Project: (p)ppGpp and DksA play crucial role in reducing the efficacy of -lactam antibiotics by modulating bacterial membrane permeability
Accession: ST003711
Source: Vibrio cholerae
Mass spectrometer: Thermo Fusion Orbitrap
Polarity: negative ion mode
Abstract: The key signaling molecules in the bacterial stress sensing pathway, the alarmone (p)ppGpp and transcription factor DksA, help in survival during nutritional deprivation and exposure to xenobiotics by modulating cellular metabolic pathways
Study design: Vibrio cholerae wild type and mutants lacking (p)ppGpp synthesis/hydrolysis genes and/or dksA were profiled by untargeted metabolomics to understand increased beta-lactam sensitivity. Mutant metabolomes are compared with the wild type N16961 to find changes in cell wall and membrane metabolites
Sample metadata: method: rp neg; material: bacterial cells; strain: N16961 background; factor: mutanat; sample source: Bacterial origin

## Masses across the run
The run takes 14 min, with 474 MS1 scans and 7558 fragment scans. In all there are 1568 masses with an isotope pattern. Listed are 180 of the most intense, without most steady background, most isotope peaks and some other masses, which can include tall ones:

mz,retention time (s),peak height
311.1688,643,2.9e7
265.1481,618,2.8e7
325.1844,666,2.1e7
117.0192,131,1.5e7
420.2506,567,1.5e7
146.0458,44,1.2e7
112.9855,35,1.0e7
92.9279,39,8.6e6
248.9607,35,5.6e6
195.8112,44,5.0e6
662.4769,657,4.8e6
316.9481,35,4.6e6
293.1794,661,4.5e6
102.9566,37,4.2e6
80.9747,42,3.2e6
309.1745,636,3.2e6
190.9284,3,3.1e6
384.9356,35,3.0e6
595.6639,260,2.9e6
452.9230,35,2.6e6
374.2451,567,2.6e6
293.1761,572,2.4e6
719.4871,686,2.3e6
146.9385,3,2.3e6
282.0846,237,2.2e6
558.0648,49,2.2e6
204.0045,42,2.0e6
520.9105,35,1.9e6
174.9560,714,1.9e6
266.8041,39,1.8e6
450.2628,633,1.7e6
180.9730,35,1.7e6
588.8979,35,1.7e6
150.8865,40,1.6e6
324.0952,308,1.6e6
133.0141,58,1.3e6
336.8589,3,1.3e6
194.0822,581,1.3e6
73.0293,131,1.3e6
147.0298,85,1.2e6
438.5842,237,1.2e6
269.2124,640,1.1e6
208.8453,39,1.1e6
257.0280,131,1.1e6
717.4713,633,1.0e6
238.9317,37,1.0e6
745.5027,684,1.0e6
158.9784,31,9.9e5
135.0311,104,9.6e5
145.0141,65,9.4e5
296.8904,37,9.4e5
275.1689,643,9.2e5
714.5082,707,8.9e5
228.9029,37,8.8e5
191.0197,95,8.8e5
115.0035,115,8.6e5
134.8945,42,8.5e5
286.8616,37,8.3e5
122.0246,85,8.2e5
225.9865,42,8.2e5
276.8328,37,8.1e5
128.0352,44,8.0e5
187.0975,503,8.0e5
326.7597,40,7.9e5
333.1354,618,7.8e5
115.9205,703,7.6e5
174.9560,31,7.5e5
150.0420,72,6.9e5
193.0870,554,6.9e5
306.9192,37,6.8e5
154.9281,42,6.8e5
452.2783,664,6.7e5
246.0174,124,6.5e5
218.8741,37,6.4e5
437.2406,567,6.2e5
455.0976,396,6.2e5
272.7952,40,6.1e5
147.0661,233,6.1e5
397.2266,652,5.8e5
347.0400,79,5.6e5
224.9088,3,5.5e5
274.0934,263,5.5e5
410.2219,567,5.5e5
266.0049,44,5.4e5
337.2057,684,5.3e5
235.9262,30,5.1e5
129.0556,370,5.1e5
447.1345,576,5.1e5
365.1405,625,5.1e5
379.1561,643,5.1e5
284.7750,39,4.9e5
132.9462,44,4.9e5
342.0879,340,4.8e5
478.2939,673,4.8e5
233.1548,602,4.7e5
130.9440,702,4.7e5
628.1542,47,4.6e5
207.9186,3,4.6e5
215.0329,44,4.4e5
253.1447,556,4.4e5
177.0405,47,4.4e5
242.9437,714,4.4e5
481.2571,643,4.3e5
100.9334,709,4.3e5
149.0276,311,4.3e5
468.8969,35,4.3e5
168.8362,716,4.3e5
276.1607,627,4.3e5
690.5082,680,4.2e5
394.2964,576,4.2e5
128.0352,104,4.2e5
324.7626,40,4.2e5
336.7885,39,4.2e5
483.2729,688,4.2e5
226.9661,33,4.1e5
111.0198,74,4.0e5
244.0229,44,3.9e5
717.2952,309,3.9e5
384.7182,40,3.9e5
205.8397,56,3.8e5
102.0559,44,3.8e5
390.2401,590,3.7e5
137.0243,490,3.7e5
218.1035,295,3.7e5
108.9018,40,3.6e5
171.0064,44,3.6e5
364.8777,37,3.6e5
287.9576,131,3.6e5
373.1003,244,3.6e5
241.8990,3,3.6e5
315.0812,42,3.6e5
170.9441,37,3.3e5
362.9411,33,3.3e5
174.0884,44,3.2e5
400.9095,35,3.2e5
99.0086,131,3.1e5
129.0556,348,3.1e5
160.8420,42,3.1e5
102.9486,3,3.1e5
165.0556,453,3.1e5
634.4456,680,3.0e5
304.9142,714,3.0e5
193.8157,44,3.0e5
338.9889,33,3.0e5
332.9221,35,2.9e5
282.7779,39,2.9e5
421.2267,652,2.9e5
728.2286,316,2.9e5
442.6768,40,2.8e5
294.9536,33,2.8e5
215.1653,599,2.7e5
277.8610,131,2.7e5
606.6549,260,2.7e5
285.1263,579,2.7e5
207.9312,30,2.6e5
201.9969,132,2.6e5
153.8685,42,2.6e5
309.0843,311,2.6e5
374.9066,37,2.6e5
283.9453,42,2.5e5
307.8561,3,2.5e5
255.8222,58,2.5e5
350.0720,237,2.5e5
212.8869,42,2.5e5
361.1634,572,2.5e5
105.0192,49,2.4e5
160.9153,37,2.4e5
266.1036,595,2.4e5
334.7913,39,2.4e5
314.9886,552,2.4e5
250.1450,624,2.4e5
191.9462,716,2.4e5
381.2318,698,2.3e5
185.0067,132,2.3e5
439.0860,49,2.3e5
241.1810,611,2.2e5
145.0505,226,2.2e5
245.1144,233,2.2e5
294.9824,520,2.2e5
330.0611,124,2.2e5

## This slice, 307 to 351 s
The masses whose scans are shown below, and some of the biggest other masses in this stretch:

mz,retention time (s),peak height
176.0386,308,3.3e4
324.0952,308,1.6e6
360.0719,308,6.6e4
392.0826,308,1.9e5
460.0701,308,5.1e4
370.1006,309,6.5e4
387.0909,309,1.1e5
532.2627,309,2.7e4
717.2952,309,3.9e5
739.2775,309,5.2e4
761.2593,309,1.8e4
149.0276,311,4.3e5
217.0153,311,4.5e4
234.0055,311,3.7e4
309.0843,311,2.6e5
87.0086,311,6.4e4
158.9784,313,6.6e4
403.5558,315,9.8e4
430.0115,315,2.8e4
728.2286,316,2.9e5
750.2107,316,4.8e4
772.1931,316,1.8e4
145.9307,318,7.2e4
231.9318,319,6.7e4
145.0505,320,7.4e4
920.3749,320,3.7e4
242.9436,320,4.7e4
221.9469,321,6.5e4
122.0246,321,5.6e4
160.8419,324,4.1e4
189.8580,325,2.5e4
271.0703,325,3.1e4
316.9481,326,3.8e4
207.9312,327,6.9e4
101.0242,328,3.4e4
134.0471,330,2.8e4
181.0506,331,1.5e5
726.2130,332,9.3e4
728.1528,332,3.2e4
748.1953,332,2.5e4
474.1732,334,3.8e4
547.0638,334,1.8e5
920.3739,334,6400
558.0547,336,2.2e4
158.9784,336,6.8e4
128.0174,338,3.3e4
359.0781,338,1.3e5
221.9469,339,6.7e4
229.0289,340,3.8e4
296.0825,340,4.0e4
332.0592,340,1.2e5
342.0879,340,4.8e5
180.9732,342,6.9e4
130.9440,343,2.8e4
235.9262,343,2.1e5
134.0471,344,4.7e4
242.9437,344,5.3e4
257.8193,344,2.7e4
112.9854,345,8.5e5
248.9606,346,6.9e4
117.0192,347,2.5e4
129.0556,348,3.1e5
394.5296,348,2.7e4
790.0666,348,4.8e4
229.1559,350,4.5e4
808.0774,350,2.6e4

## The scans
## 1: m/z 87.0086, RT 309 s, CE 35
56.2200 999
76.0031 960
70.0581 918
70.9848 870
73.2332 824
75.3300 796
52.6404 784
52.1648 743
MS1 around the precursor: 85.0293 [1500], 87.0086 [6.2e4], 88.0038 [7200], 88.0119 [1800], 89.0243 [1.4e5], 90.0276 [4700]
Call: Ion formula C3H3O3-; adduct and structure open. May be an in-source fragment. Some main peaks are unassigned, so the spectrum may be mixed.

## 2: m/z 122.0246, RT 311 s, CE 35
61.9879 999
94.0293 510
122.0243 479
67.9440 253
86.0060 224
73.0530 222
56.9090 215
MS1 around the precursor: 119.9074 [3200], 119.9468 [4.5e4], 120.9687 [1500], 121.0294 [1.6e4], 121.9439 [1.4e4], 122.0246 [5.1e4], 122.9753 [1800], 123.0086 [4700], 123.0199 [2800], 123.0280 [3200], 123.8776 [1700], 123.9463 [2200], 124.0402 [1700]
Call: Ion formula C6H4NO2-; adduct and structure open. A better scan would help confirm this. Some main peaks are unassigned, so the spectrum may be mixed.

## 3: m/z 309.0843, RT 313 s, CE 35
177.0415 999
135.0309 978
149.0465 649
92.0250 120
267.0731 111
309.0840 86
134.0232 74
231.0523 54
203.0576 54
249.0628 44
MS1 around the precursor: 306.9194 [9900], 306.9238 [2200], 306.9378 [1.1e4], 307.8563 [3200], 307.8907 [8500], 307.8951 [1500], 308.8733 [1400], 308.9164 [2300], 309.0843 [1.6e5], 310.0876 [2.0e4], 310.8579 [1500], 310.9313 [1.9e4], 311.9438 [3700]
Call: Ion C12H13N4O6-, likely [M-H]- of C12H14N4O6; structure open. Confidence 1.00.
Chance of each structure for C12H14N4O6 [M-H]-:
- CC(=O)OCC1OC(n2cnc3c(=O)[nH]cnc32)C(O)C1O (0.22)
- something else (0.78)
Fragment ions:
- m/z 309.0840 C12H13N4O6- (precursor)
- m/z 267.0731 C10H11N4O5- (loss of C2H2O)
- m/z 249.0628 C10H9N4O4- (loss of C2H4O2)
- m/z 231.0523 C10H7N4O3- (loss of C2H6O3)
- m/z 203.0576 C9H7N4O2- (loss of C3H6O4)
- m/z 177.0415 C7H5N4O2- (loss of C5H8O4)
- m/z 149.0465 C6H5N4O- (loss of C6H8O5)
- m/z 135.0309 C5H3N4O- (loss of C7H10O5)
- m/z 92.0250 C4H2N3-

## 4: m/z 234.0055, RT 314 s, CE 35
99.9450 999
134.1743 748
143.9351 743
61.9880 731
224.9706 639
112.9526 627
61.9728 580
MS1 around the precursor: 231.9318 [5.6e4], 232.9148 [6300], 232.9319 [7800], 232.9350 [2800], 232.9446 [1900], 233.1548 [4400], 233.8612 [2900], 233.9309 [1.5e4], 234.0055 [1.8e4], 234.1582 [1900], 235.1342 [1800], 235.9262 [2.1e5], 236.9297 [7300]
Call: Reads as inorganic or metal-containing ion. Confidence 0.65. The spectrum may be mixed.

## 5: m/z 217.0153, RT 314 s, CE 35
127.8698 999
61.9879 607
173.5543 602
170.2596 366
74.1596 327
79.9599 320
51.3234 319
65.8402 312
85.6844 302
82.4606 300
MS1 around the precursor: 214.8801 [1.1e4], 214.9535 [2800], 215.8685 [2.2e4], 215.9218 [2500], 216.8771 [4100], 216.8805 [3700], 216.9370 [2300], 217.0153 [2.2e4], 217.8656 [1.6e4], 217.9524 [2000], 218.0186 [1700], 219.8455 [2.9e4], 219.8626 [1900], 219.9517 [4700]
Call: Best ion formula, uncertain: C6H10NaO5S-. Another ion of the same compound would help confirm this. Some main peaks are unassigned, so the spectrum may be mixed.

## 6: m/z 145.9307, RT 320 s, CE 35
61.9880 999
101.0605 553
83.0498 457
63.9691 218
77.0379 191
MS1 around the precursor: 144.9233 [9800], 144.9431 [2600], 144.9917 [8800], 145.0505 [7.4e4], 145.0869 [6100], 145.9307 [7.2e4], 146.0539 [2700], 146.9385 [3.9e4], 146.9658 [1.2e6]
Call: Unknown.

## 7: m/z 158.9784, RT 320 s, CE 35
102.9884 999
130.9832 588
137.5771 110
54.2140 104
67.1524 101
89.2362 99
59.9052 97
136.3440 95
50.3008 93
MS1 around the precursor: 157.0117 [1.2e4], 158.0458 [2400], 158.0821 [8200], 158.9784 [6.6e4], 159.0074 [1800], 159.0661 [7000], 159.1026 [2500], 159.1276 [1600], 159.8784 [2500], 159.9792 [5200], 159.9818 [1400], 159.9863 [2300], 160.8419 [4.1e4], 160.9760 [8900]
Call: Probably not a sample metabolite as such: magnesium adduct ion, MgC3H3O6-. A better scan would help confirm this. Confidence 0.84.

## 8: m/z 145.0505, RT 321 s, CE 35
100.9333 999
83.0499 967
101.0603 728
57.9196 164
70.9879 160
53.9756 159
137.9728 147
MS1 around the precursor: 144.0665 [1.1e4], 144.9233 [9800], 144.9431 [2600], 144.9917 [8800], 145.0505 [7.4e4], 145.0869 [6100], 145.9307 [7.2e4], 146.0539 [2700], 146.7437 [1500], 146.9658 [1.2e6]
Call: Ion formula C6H9O4-; adduct and structure open. Confidence 1.00. Class: Fatty Acyls.
Fragment ions:
- m/z 101.0603 C5H9O2- (loss of CO2)
- m/z 83.0499 C5H7O- (loss of CH2O3)

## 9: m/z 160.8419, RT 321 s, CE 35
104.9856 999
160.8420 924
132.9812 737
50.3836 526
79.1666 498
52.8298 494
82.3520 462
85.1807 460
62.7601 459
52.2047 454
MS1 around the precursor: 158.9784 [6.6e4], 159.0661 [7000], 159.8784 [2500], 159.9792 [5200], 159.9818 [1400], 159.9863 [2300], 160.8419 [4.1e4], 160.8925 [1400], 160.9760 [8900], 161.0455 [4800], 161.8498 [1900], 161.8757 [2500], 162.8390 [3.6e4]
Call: Reads as inorganic or metal-containing ion. A better scan would help confirm this. Confidence 0.78.

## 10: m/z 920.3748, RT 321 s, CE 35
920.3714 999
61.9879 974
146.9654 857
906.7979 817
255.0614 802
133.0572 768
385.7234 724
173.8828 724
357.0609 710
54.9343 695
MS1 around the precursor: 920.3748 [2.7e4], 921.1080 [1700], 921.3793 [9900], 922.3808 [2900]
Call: Best ion formula, uncertain: C37H58N7O20-. A better scan would help confirm this. Some main peaks are unassigned, so the spectrum may be mixed.

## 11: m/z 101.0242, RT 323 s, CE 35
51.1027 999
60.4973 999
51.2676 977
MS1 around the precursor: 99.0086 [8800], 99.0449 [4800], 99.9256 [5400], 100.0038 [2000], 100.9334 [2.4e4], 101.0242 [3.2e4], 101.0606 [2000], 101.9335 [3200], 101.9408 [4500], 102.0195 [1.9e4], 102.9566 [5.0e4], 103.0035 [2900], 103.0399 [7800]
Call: Ion formula C4H5O3-; adduct and structure open. May be an in-source fragment. Some main peaks are unassigned, so the spectrum may be mixed.

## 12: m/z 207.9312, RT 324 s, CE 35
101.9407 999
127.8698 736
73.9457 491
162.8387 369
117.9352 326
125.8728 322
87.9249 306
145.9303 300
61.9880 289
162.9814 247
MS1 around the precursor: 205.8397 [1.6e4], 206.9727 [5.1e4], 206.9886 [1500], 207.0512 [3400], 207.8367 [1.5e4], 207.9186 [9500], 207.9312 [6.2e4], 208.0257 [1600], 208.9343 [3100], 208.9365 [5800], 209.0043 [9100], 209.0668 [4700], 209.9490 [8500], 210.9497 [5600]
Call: Reads as inorganic or metal-containing ion. Confidence 0.80.

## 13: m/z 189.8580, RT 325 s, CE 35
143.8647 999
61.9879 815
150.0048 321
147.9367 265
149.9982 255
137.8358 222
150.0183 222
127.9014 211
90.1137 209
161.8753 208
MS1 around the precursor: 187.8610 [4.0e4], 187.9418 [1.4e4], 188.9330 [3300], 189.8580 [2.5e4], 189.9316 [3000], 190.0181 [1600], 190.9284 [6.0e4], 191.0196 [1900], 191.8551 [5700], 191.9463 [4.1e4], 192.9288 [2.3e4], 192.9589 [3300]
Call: Reads as inorganic or metal-containing ion. A better scan would help confirm this. Confidence 0.78.

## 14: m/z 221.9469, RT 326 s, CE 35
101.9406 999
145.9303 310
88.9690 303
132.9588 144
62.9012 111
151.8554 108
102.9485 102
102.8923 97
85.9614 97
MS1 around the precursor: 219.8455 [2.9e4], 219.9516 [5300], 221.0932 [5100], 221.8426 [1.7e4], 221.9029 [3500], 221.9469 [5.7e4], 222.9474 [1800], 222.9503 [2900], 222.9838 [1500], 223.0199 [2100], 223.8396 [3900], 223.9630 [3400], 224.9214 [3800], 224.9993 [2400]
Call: Reads as inorganic or metal-containing ion. Confidence 0.80.

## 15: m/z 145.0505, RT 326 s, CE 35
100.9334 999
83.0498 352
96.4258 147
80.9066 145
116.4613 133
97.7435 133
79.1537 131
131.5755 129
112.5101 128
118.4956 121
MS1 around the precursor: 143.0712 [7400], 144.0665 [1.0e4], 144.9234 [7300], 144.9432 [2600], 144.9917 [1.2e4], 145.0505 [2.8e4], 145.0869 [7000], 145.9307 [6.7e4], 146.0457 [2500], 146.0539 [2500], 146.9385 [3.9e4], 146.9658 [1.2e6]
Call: Best ion formula, uncertain: C6H9O4-. Some main peaks are unassigned, so the spectrum may be mixed. The spectrum may be mixed.

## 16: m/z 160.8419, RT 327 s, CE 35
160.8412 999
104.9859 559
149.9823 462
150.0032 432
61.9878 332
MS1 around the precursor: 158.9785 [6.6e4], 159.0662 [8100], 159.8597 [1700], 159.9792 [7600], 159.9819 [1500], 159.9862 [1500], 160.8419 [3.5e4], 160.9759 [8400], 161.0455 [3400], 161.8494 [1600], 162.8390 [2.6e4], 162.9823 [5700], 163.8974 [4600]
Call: Reads as inorganic or metal-containing ion. A better scan would help confirm this. Confidence 0.78.

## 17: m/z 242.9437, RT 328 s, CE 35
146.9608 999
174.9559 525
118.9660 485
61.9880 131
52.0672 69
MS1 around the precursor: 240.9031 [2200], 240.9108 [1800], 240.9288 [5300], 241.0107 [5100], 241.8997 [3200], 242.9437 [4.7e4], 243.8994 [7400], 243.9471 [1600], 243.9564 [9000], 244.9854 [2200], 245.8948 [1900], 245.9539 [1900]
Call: Reads as inorganic or metal-containing ion. A better scan would help confirm this. Confidence 0.78.

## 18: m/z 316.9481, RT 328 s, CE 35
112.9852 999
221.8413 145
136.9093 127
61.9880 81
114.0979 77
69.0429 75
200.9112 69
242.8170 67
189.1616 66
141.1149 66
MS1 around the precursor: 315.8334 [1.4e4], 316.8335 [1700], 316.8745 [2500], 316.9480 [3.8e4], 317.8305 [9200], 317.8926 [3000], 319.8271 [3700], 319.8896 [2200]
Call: Reads as inorganic or metal-containing ion. Confidence 0.80.

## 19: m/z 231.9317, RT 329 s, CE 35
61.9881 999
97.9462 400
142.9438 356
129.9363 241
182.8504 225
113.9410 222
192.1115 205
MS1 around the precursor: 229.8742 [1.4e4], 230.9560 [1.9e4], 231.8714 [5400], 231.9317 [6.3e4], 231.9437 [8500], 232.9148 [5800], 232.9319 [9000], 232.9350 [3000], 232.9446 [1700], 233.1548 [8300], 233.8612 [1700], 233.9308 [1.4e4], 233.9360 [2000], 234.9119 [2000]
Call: Reads as inorganic or metal-containing ion. Confidence 0.80.

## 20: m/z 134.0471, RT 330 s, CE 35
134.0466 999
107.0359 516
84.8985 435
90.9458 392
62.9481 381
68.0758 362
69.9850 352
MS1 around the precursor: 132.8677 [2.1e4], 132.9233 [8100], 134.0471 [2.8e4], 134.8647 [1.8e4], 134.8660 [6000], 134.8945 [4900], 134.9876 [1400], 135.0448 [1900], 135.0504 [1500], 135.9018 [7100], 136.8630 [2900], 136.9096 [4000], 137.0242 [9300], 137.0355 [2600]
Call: Best ion formula, uncertain: C5H4N5-. A better scan would help confirm this. Some main peaks are unassigned, so the spectrum may be mixed.

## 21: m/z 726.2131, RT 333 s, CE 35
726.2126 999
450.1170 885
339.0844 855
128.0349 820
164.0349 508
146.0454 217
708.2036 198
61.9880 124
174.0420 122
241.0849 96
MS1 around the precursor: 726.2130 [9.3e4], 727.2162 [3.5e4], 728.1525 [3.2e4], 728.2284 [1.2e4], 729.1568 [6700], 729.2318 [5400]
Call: Ion formula C30H32N9O13-; adduct and structure open. Confidence 0.96. Class: Carboxylic acids and derivatives.
Fragment ions:
- m/z 726.2126 C30H32N9O13- (precursor)
- m/z 339.0844 C15H11N6O4-
- m/z 241.0849 C11H9N6O-
- m/z 174.0420 C7H4N5O-
- m/z 164.0349 C8H6NO3-
- m/z 146.0454 C5H8NO4-
- m/z 128.0349 C5H6NO3-

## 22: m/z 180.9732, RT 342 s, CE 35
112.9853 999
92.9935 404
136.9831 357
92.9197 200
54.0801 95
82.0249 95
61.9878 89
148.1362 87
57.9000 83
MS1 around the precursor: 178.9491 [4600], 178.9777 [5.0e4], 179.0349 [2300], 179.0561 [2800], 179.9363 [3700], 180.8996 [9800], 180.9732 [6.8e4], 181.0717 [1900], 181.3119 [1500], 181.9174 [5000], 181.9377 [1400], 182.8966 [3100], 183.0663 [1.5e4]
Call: Likely Trifluoroacetic acid, O=C(O)C(F)(F)F (C2HF3O2, [M-H+HCOONa]-). Another ion of the same compound would help confirm this. Confidence 0.74.
Fragment ions:
- m/z 136.9831 C2HF3NaO2- (loss of CO2)
- m/z 112.9853 C2F3O2- (loss of CHNaO2)

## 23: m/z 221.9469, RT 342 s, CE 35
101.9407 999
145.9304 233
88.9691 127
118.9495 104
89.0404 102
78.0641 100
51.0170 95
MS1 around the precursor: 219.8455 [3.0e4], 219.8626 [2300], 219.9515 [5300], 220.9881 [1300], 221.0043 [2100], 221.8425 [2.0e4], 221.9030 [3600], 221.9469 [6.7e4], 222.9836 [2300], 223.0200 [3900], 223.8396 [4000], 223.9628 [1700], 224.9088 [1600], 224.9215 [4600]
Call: Reads as inorganic or metal-containing ion. Confidence 0.80.

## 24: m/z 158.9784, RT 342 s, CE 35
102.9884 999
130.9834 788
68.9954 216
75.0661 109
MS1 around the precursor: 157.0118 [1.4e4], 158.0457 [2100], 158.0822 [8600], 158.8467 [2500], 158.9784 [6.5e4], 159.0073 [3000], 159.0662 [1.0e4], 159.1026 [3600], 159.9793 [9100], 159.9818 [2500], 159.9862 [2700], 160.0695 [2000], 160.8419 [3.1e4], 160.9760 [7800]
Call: Probably not a sample metabolite as such: magnesium adduct ion, MgC3H3O6-. A better scan would help confirm this. Confidence 0.84.

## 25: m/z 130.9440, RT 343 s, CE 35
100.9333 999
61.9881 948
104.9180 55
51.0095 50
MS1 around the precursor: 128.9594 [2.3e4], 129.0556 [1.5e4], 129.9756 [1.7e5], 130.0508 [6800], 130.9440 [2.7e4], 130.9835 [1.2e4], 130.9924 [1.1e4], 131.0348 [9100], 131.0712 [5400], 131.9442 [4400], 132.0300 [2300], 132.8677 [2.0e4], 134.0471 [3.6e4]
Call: Reads as inorganic or metal-containing ion. A better scan would help confirm this. Confidence 0.78. The spectrum may be mixed.

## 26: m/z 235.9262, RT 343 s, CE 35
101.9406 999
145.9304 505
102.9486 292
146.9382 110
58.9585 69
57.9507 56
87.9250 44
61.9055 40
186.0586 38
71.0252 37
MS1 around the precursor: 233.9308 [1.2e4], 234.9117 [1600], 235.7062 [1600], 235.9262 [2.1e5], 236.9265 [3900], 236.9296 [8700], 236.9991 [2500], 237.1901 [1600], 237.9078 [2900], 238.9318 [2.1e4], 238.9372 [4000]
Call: Reads as inorganic or metal-containing ion. Confidence 0.80.

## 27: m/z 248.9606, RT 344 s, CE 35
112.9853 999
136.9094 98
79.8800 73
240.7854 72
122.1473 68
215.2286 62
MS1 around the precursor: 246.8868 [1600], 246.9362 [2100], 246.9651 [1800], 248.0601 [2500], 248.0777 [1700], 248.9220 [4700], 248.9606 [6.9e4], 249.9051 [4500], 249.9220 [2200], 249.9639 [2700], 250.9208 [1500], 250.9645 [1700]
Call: Reads as inorganic or metal-containing ion. Confidence 0.65.

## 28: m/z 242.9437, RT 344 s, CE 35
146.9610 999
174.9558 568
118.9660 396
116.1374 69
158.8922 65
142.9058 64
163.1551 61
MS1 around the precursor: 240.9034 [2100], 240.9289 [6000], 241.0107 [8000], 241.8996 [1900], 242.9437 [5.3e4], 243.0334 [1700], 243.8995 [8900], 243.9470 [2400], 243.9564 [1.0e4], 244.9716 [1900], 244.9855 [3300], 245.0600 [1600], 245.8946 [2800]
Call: Reads as inorganic or metal-containing ion. A better scan would help confirm this. Confidence 0.78.

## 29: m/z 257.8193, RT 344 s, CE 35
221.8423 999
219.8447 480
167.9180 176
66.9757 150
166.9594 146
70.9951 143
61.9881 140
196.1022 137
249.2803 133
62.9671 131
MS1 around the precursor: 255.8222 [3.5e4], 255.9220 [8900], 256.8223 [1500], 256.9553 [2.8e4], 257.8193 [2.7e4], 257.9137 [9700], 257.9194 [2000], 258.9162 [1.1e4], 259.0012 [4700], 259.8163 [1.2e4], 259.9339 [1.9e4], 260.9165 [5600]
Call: Reads as inorganic or metal-containing ion. Confidence 0.80.

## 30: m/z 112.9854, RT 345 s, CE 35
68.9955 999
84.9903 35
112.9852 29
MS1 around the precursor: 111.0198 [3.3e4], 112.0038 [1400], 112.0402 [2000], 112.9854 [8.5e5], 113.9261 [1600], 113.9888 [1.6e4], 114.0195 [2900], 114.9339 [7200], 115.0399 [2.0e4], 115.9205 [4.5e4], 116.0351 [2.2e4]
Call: [M-H]- of C2HF3O2; best candidate, uncertain: Trifluoroacetic acid, O=C(O)C(F)(F)F. Confidence 0.51.
Chance of each structure for C2HF3O2 [M-H]-:
- Trifluoroacetic acid, O=C(O)C(F)(F)F (0.51)
- something else (0.49)
Fragment ions:
- m/z 112.9852 C2F3O2- (precursor)
- m/z 68.9955 CF3- (loss of CO2)

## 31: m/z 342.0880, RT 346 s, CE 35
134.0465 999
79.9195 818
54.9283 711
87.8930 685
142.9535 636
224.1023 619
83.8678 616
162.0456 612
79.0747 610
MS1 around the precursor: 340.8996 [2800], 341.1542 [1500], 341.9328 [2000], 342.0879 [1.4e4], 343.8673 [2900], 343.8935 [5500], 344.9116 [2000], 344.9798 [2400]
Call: Tentatively 5'-methylthioadenosine, CSCC1OC(n2cnc3c(N)ncnc32)C(O)C1O or a related isomer (C11H15N5O3S, [M+HCOO]-). Some main peaks are unassigned, so the spectrum may be mixed.

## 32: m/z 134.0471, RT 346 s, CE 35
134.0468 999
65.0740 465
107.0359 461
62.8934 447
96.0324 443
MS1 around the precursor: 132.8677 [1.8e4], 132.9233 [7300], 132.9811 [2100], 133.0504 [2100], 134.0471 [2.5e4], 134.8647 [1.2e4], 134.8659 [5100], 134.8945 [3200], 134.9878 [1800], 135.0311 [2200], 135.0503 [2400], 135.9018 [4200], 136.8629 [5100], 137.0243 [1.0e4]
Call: Ion formula C5H4N5-; adduct and structure open. A better scan would help confirm this.

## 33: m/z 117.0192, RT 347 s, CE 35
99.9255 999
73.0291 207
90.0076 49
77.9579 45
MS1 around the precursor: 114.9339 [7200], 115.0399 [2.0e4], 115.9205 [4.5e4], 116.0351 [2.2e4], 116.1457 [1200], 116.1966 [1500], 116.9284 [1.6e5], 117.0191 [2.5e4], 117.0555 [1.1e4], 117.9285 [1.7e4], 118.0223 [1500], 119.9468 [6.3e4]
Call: Ion formula C4H5O4-; adduct and structure open. Some main peaks are unassigned, so the spectrum may be mixed. The spectrum may be mixed.

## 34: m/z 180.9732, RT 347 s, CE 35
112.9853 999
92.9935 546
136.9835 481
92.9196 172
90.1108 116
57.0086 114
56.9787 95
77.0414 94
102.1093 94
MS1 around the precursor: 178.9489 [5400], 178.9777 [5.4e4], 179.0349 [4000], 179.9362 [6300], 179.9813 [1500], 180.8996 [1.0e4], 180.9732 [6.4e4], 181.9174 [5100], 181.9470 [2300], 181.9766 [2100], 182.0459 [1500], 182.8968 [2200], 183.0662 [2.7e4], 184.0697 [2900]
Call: Reads as inorganic or metal-containing ion. Confidence 0.80.

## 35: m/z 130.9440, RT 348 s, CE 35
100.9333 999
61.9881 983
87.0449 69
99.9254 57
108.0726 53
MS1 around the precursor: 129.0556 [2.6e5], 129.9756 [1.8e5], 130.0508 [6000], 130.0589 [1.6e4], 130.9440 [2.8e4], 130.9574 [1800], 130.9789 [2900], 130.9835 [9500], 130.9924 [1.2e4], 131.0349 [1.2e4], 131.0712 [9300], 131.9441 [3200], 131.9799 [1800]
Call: Reads as inorganic or metal-containing ion. Confidence 0.80. The spectrum may be mixed.

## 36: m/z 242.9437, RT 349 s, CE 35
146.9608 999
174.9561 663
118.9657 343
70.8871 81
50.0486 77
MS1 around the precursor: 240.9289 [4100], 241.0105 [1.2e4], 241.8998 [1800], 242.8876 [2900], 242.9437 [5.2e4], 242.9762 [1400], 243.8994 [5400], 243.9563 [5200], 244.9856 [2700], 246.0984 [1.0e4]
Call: Reads as inorganic or metal-containing ion. A better scan would help confirm this. Confidence 0.78.

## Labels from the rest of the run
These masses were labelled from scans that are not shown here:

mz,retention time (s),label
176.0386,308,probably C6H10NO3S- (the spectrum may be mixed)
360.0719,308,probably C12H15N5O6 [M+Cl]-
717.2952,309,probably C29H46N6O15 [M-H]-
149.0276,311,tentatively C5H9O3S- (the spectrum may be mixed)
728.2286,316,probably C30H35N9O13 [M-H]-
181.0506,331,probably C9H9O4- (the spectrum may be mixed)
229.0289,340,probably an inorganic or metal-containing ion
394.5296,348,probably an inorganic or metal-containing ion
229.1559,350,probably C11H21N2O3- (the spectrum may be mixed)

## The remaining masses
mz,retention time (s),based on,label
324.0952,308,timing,probably [M-H]- of the molecule that gives 360.0719 (C12H15N5O6)
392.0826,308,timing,probably [M-H+HCOONa]- of the molecule that gives 360.0719 (C12H15N5O6)
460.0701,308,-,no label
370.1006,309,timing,probably [M+HCOO]- of the molecule that gives 360.0719 (C12H15N5O6)
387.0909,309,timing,probably [M+NO3]- of the molecule that gives 360.0719 (C12H15N5O6)
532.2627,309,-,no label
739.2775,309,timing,probably [M+Na-2H]- of the molecule that gives 717.2952 (C29H46N6O15)
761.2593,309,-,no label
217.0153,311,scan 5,tentatively C6H10NaO5S- (the spectrum may be mixed)
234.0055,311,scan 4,probably an inorganic or metal-containing ion
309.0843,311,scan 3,probably C12H14N4O6 [M-H]-
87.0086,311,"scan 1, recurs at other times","probably C3H3O3- (the spectrum may be mixed) (perhaps background, or a peak's tail)"
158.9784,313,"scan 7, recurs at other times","probably a magnesium adduct ion (perhaps background, or a peak's tail)"
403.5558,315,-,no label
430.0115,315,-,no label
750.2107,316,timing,probably [M+Na-2H]- of the molecule that gives 728.2286 (C30H35N9O13)
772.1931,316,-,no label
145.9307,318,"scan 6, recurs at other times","no label (perhaps background, or a peak's tail)"
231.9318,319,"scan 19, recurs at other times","probably an inorganic or metal-containing ion (perhaps background, or a peak's tail)"
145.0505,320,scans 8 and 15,C6H9O4-
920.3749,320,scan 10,tentatively C37H58N7O20- (the spectrum may be mixed)
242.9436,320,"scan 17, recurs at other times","probably an inorganic or metal-containing ion (perhaps background, or a peak's tail)"
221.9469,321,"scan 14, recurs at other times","probably an inorganic or metal-containing ion (perhaps background, or a peak's tail)"
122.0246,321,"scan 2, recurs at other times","probably C6H4NO2- (the spectrum may be mixed) (perhaps background, or a peak's tail)"
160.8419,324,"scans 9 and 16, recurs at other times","probably an inorganic or metal-containing ion (perhaps background, or a peak's tail)"
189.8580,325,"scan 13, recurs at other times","probably an inorganic or metal-containing ion (perhaps background, or a peak's tail)"
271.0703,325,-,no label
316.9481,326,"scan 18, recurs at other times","probably an inorganic or metal-containing ion (perhaps background, or a peak's tail)"
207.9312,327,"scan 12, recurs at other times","probably an inorganic or metal-containing ion (perhaps background, or a peak's tail)"
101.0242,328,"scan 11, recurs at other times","probably C4H5O3- (the spectrum may be mixed) (perhaps background, or a peak's tail)"
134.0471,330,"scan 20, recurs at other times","tentatively C5H4N5- (the spectrum may be mixed) (perhaps background, or a peak's tail)"
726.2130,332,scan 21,C30H32N9O13-
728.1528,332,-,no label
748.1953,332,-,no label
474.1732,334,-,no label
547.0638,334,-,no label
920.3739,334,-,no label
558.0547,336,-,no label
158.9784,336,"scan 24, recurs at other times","probably a magnesium adduct ion (perhaps background, or a peak's tail)"
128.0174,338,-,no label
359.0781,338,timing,probably [M+NO3]- of the molecule that gives 342.0879 (tentatively 5'-methylthioadenosine or an isomer)
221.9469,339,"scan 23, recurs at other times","probably an inorganic or metal-containing ion (perhaps background, or a peak's tail)"
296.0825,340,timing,probably [M-H]- of the molecule that gives 342.0879 (tentatively 5'-methylthioadenosine or an isomer)
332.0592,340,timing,probably [M+Cl]- of the molecule that gives 342.0879 (tentatively 5'-methylthioadenosine or an isomer)
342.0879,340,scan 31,"tentatively 5'-methylthioadenosine or an isomer, C11H15N5O3S [M+HCOO]- (the spectrum may be mixed)"
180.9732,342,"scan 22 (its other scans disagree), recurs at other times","likely Trifluoroacetic acid, C2HF3O2 [M-H+HCOONa]-, usually a lab contaminant (perhaps background, or a peak's tail)"
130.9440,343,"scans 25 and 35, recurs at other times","probably an inorganic or metal-containing ion (perhaps background, or a peak's tail)"
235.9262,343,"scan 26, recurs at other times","probably an inorganic or metal-containing ion (perhaps background, or a peak's tail)"
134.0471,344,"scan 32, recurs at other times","probably C5H4N5- (perhaps background, or a peak's tail)"
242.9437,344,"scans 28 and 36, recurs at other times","probably an inorganic or metal-containing ion (perhaps background, or a peak's tail)"
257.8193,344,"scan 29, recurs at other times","probably an inorganic or metal-containing ion (perhaps background, or a peak's tail)"
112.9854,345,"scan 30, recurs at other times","tentatively Trifluoroacetic acid, C2HF3O2 [M-H]-, usually a lab contaminant (perhaps background, or a peak's tail)"
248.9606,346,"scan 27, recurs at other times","probably an inorganic or metal-containing ion (perhaps background, or a peak's tail)"
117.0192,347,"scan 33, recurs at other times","probably C4H5O4- (the spectrum may be mixed) (perhaps background, or a peak's tail)"
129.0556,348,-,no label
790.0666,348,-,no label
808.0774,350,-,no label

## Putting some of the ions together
- At 308 s, 5 masses probably come from one molecule, C12H15N5O6: 360.0719 [M+Cl]-, 324.0952 [M-H]-, 370.1006 [M+HCOO]-, 387.0909 [M+NO3]- and 392.0826 [M-H+HCOONa]-.
- At 309 s, 2 masses probably come from one molecule, C29H46N6O15: 717.2952 [M-H]- and 739.2775 [M+Na-2H]-.
- At 316 s, 2 masses probably come from one molecule, C30H35N9O13: 728.2286 [M-H]- and 750.2107 [M+Na-2H]-.
- At 340 s, 4 masses probably come from one molecule, tentatively 5'-methylthioadenosine or an isomer (C11H15N5O3S): 342.0879 [M+HCOO]-, 296.0825 [M-H]-, 332.0592 [M+Cl]- and 359.0781 [M+NO3]-.